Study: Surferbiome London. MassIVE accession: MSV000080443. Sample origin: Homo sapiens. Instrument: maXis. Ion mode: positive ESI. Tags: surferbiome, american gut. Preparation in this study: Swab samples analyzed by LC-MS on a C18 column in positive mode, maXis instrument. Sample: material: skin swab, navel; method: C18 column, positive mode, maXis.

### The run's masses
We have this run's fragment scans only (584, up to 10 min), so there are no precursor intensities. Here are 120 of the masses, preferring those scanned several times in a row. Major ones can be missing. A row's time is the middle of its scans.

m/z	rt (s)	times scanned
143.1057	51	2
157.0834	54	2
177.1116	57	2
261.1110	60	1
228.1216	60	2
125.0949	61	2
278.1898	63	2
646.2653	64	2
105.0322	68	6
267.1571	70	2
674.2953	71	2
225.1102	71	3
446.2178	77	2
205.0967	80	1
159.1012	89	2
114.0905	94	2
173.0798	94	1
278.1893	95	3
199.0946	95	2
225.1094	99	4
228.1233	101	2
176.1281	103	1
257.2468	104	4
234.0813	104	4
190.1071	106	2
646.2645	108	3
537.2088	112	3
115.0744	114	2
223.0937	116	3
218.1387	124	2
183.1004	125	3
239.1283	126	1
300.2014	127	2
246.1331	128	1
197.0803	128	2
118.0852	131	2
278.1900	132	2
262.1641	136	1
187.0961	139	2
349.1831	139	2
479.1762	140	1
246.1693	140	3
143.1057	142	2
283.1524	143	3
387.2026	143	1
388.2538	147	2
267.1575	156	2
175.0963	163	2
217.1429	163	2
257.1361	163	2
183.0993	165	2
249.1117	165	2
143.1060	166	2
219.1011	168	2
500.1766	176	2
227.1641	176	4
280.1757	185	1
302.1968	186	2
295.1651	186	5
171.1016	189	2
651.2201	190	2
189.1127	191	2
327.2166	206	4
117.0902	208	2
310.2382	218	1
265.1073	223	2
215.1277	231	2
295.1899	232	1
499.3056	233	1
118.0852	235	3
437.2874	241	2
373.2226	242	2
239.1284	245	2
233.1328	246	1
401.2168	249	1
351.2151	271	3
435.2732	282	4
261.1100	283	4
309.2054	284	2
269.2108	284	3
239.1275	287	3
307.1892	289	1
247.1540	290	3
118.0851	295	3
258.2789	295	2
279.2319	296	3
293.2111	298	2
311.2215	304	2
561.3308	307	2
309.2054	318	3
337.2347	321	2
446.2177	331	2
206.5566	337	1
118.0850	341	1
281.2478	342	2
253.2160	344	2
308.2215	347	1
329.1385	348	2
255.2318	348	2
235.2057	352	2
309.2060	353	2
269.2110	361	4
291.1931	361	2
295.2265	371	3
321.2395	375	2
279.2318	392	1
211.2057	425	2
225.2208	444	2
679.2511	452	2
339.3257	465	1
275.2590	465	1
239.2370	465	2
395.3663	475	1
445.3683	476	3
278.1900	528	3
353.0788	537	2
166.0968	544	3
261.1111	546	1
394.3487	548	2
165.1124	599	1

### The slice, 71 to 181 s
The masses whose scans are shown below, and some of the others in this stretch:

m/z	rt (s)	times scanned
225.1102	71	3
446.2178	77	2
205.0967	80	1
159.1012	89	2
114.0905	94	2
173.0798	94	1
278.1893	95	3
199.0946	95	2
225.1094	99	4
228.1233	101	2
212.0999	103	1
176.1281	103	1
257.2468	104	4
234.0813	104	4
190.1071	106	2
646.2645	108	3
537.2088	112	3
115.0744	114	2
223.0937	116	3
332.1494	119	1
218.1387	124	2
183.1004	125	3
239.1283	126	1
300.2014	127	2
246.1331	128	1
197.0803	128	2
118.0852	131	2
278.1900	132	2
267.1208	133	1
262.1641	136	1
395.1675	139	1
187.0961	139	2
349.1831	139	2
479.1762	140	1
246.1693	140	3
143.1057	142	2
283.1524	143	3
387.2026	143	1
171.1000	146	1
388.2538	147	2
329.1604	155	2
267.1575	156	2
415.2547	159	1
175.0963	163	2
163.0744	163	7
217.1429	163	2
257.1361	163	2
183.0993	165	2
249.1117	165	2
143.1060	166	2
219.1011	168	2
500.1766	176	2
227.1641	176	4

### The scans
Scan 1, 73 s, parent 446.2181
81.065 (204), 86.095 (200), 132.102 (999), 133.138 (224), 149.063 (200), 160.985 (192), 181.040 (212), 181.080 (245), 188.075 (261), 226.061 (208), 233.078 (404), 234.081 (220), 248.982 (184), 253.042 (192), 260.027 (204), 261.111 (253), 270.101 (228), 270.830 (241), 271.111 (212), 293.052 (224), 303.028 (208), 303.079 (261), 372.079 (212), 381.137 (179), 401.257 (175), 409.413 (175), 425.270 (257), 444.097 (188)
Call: Tentative composition C24H32NO7+. Some main peaks are unassigned, so the spectrum may be mixed.

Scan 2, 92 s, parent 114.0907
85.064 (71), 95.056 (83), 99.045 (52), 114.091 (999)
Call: Tentative composition C6H12NO+. A better scan would help confirm this.

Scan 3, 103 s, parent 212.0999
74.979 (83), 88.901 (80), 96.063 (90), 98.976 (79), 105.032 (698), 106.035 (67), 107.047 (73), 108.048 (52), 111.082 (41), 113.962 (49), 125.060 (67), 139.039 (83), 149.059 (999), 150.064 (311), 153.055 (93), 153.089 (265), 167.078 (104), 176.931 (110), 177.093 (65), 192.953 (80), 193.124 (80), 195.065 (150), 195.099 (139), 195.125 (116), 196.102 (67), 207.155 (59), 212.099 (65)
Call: Mass differences fit CH3NO to 167.078. No confident formula. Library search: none.

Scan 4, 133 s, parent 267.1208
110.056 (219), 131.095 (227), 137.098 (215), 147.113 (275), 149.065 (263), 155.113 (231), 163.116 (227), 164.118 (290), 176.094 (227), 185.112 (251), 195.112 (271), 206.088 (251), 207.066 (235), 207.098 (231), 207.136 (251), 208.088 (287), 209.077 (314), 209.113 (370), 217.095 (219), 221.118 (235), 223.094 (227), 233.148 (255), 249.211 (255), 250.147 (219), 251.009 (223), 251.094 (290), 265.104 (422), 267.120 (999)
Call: Tentative composition C12H20NaO5+. This ion alone may not settle the call. Some main peaks are unassigned, so the spectrum may be mixed.

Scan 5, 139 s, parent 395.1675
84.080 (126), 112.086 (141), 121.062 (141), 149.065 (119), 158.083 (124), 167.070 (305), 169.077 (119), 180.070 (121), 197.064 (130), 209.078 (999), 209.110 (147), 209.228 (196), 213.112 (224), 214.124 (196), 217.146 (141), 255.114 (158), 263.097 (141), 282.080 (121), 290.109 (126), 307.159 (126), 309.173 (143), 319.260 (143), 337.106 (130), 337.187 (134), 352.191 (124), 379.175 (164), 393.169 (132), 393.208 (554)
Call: By mass alone: 112.086 C5H10N3+, 84.080 C5H10N+. No confident formula. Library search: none.

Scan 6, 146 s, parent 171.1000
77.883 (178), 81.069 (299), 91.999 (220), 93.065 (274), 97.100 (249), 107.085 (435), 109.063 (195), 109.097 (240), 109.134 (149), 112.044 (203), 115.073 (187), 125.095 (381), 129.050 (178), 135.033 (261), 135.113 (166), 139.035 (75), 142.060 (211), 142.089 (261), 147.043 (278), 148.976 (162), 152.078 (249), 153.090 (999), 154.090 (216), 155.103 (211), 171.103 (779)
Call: Mass differences fit CH2O2 to 125.095, C2H2O3 to 97.100. By mass alone: 107.085 C8H11+, 97.100 C7H13+, 81.069 C6H9+. No confident formula. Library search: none.

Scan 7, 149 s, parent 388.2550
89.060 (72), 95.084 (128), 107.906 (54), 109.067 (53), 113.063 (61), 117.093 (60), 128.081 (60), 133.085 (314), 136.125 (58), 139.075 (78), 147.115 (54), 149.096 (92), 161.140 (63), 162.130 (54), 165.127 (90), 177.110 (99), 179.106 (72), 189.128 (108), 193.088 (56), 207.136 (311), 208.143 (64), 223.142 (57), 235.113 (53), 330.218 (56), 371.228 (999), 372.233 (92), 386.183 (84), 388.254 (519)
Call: Likely Octaethylene glycol, OCCOCCOCCOCCOCCOCCOCCOCCO (C16H34O9, [M+NH4]+). Confidence 0.75. Class: Organooxygen compounds. A better scan would help confirm this.
Peak formulas, by exact mass: 388.254: C16H38NO9+ precursor; 371.228: C16H35O9+; 207.136: C13H19O2+; 189.128: C13H17O+; 179.106: C11H15O2+; 177.110: C8H17O4+ (*CCOCCOCCOCCO); 165.127: C11H17O+; 149.096: C10H13O+; 139.075: C8H11O2+; 133.085: C6H13O3+ (*CCOCCOCCO); 89.060: C4H9O2+ (*CCOCCO)
Chance of each structure for C16H34O9 [M+NH4]+: Octaethylene glycol, OCCOCCOCCOCCOCCOCCOCCOCCO: 0.75; other: 0.25

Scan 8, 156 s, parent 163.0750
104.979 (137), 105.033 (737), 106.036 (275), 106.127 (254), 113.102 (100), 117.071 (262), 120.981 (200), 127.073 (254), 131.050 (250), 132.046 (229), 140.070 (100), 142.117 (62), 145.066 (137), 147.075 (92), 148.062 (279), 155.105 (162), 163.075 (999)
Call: C10H11O2+; most likely C10H10O2 as [M+H]+. No structure assigned.

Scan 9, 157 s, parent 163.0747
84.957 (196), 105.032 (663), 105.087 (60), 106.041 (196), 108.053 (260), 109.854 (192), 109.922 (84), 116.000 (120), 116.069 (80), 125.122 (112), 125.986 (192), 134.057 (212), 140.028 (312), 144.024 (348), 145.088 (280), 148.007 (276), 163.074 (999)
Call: Ion formula C10H11O2+; adduct and structure open. A better scan would help confirm this. Some main peaks are unassigned, so the spectrum may be mixed.

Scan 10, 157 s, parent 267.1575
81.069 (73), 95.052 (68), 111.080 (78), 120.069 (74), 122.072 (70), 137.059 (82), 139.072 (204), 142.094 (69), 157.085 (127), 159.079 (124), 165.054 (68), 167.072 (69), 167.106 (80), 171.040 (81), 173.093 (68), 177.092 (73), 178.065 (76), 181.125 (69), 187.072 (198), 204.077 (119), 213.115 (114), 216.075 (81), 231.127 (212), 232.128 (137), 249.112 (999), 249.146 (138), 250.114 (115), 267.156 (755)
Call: Mass differences fit H2O to 249.146. By mass alone: 81.069 C6H9+. No confident formula. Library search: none.

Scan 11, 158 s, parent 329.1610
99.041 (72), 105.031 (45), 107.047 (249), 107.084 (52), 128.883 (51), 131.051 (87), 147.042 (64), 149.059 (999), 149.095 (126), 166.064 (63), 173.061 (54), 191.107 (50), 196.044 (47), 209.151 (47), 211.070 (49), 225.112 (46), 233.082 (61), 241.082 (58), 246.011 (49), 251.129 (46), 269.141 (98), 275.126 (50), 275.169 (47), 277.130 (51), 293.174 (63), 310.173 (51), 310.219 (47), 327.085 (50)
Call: C16H25O7+; most likely C16H24O7 as [M+H]+. No structure assigned. A better scan would help confirm this. Confidence 0.80.
Peak formulas, by exact mass: 275.126: C16H19O4+; 225.112: C12H17O4+; 191.107: C12H15O2+; 149.095: C10H13O+; 149.059: C9H9O2+; 107.084: C8H11+
Chance of each structure for C16H24O7 [M+H]+: CC(O)CCc1ccc(OC2OC(CO)C(O)C(O)C2O)cc1: 0.11; other: 0.89

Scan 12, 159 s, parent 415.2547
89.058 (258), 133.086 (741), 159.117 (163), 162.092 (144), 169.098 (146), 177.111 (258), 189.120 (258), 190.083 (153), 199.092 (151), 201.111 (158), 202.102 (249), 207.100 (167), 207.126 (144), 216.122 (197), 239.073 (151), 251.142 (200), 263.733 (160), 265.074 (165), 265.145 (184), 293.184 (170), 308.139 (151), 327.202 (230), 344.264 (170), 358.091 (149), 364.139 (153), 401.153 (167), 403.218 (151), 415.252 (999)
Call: Likely Nonaethylene glycol, OCCOCCOCCOCCOCCOCCOCCOCCOCCO (C18H38O10, [M+H]+). Some main peaks are unassigned, so the spectrum may be mixed.

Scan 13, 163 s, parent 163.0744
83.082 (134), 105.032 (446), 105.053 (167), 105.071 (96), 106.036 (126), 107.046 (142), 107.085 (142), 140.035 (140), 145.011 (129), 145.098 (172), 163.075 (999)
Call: Tentative composition C10H11O2+. A better scan would help confirm this.

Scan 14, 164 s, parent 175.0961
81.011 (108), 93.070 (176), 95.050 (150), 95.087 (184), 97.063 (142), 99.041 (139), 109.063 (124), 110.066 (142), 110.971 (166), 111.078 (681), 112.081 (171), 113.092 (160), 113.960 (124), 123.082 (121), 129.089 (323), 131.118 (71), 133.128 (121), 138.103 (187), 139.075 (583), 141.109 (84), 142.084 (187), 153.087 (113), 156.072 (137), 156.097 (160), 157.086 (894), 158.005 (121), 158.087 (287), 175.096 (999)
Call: Ion formula C8H15O4+; adduct and structure open.

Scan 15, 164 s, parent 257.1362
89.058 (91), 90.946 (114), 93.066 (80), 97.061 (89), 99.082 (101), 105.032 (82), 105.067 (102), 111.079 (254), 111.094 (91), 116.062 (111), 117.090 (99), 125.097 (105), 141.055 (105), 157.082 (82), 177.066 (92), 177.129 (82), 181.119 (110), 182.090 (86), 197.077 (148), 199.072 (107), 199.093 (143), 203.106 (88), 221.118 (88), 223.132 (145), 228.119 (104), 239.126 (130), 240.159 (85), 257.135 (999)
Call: Ion formula C11H22NaO5+; adduct and structure open. This ion alone may not settle the call.

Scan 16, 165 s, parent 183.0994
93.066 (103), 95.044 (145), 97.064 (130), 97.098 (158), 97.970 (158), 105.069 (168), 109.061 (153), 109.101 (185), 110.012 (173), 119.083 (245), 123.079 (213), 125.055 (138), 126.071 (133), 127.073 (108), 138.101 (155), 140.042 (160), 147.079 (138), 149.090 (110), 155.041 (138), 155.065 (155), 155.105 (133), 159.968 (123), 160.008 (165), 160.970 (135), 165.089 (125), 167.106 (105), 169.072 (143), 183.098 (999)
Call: Tentative composition C8H16NaO3+.

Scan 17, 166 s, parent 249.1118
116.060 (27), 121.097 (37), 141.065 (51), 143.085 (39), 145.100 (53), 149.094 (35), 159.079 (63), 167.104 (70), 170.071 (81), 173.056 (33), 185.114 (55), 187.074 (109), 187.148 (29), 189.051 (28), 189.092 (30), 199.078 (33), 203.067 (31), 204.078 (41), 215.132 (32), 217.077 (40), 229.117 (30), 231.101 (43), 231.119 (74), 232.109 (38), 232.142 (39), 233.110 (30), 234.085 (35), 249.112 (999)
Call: Ion formula C14H17O4+; adduct and structure open.

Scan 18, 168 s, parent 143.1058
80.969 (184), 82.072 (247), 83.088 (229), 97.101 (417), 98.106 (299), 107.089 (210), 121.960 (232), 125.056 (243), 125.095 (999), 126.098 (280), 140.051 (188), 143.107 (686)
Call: Tentative composition C8H15O2+. A better scan would help confirm this.

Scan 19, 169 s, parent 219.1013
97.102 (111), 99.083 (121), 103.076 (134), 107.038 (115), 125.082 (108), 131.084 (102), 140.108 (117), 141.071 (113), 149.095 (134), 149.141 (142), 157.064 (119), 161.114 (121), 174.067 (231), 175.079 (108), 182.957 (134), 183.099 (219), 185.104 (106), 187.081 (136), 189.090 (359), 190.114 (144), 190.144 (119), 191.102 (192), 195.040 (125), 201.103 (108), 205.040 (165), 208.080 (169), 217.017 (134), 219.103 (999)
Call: Mass differences fit CH2O to 189.090. By mass alone: 103.076 C5H11O2+. No confident formula. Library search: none.

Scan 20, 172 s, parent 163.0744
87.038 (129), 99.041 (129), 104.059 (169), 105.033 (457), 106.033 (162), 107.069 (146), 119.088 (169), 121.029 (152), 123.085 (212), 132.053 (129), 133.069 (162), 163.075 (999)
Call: Tentative composition C10H11O2+. A better scan would help confirm this.

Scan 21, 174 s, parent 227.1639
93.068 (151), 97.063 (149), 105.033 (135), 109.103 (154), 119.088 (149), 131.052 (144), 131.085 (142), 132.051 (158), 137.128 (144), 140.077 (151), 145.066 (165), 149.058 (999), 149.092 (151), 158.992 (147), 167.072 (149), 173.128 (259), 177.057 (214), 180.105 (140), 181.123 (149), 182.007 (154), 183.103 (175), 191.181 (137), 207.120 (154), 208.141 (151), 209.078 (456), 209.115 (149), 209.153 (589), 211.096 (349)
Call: Tentative composition C13H23O3+. Some main peaks are unassigned, so the spectrum may be mixed.

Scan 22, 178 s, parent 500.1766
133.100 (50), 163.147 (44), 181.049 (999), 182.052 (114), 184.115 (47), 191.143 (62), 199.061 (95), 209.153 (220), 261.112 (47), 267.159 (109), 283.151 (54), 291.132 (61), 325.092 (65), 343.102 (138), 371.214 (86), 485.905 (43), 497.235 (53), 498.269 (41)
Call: C22H30NO12+; most likely C22H26O12 as [M+NH4]+. No structure assigned. Confidence 0.85.
Peak formulas, by exact mass: 343.102: C15H19O9+; 325.092: C15H17O8+; 283.151: C15H23O5+; 267.159: C15H23O4+; 261.112: C15H17O4+; 209.153: C13H21O2+; 191.143: C13H19O+; 181.049: C9H9O4+; 163.147: C12H19+
Chance of each structure for C22H26O12 [M+NH4]+: 4-Hydroxy-2-methoxyphenol 1-O-(6-O-syringoyl)glucoside, COc1cc(O)ccc1OC1OC(COC(=O)c2cc(OC)c(O)c(OC)c2)C(O)C(O)C1O: 0.14; COc1cc(OC2OC(COC(=O)c3cc(OC)c(O)c(OC)c3)C(O)C(O)C2O)ccc1O: 0.11; COc1ccc(OC2OC(COC(=O)c3cc(OC)c(O)c(OC)c3)C(O)C(O)C2O)c(O)c1: 0.10; other: 0.65

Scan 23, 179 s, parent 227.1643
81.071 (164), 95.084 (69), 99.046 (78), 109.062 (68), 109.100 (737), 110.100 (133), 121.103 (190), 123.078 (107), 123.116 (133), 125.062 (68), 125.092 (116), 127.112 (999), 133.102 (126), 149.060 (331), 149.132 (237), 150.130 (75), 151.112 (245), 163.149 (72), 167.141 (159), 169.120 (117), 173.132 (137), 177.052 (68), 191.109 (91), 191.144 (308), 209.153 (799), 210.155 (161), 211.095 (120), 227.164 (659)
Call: Ion formula C13H23O3+; adduct and structure open. A better scan would help confirm this.

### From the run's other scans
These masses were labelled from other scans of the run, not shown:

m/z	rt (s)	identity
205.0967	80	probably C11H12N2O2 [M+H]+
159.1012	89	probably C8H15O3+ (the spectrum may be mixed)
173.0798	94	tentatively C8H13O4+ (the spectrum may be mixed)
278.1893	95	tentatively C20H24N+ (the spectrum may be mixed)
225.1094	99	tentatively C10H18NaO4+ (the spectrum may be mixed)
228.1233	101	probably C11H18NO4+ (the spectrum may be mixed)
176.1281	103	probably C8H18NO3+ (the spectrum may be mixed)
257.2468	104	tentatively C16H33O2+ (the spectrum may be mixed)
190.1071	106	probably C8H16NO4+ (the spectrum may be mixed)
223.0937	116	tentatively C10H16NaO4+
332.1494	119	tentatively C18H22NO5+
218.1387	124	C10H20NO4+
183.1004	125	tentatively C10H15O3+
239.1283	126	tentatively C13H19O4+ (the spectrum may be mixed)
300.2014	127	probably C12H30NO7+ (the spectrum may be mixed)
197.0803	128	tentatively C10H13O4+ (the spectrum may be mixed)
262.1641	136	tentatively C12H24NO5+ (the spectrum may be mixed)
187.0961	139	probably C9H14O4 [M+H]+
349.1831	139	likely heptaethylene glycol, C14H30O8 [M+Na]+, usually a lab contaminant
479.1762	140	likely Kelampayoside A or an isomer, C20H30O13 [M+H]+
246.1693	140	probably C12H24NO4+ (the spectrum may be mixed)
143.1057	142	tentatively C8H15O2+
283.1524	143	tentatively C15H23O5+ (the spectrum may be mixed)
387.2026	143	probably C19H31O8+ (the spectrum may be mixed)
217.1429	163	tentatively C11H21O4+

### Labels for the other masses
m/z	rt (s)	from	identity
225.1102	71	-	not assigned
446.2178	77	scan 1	tentatively C24H32NO7+ (the spectrum may be mixed)
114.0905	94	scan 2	tentatively C6H12NO+
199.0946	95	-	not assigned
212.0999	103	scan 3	not assigned
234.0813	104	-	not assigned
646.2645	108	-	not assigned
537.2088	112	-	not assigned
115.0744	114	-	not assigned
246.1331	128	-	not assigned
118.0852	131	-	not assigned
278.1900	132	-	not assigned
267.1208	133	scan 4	tentatively C12H20NaO5+ (the spectrum may be mixed)
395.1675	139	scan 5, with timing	probably [2M+Na]+ of the molecule that gives 187.0961 (C9H14O4)
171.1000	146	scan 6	not assigned
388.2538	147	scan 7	likely Octaethylene glycol, C16H34O9 [M+NH4]+, usually a lab contaminant
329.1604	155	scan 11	probably C16H24O7 [M+H]+
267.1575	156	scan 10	not assigned
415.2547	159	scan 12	likely Nonaethylene glycol, C18H38O10 [M+H]+ (the spectrum may be mixed), usually a lab contaminant
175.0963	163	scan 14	probably C8H15O4+
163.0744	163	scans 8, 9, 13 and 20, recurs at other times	probably C10H10O2 [M+H]+ (perhaps background, or a peak's tail)
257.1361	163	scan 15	probably C11H22NaO5+
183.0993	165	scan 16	tentatively C8H16NaO3+
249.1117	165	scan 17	probably C14H17O4+
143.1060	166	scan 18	tentatively C8H15O2+
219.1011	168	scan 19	not assigned
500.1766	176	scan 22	probably C22H26O12 [M+NH4]+
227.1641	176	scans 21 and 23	tentatively C13H23O3+ (the spectrum may be mixed)

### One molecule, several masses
- At 139 s, 2 masses probably come from one molecule, C9H14O4: 187.0961 [M+H]+ and 395.1675 [2M+Na]+.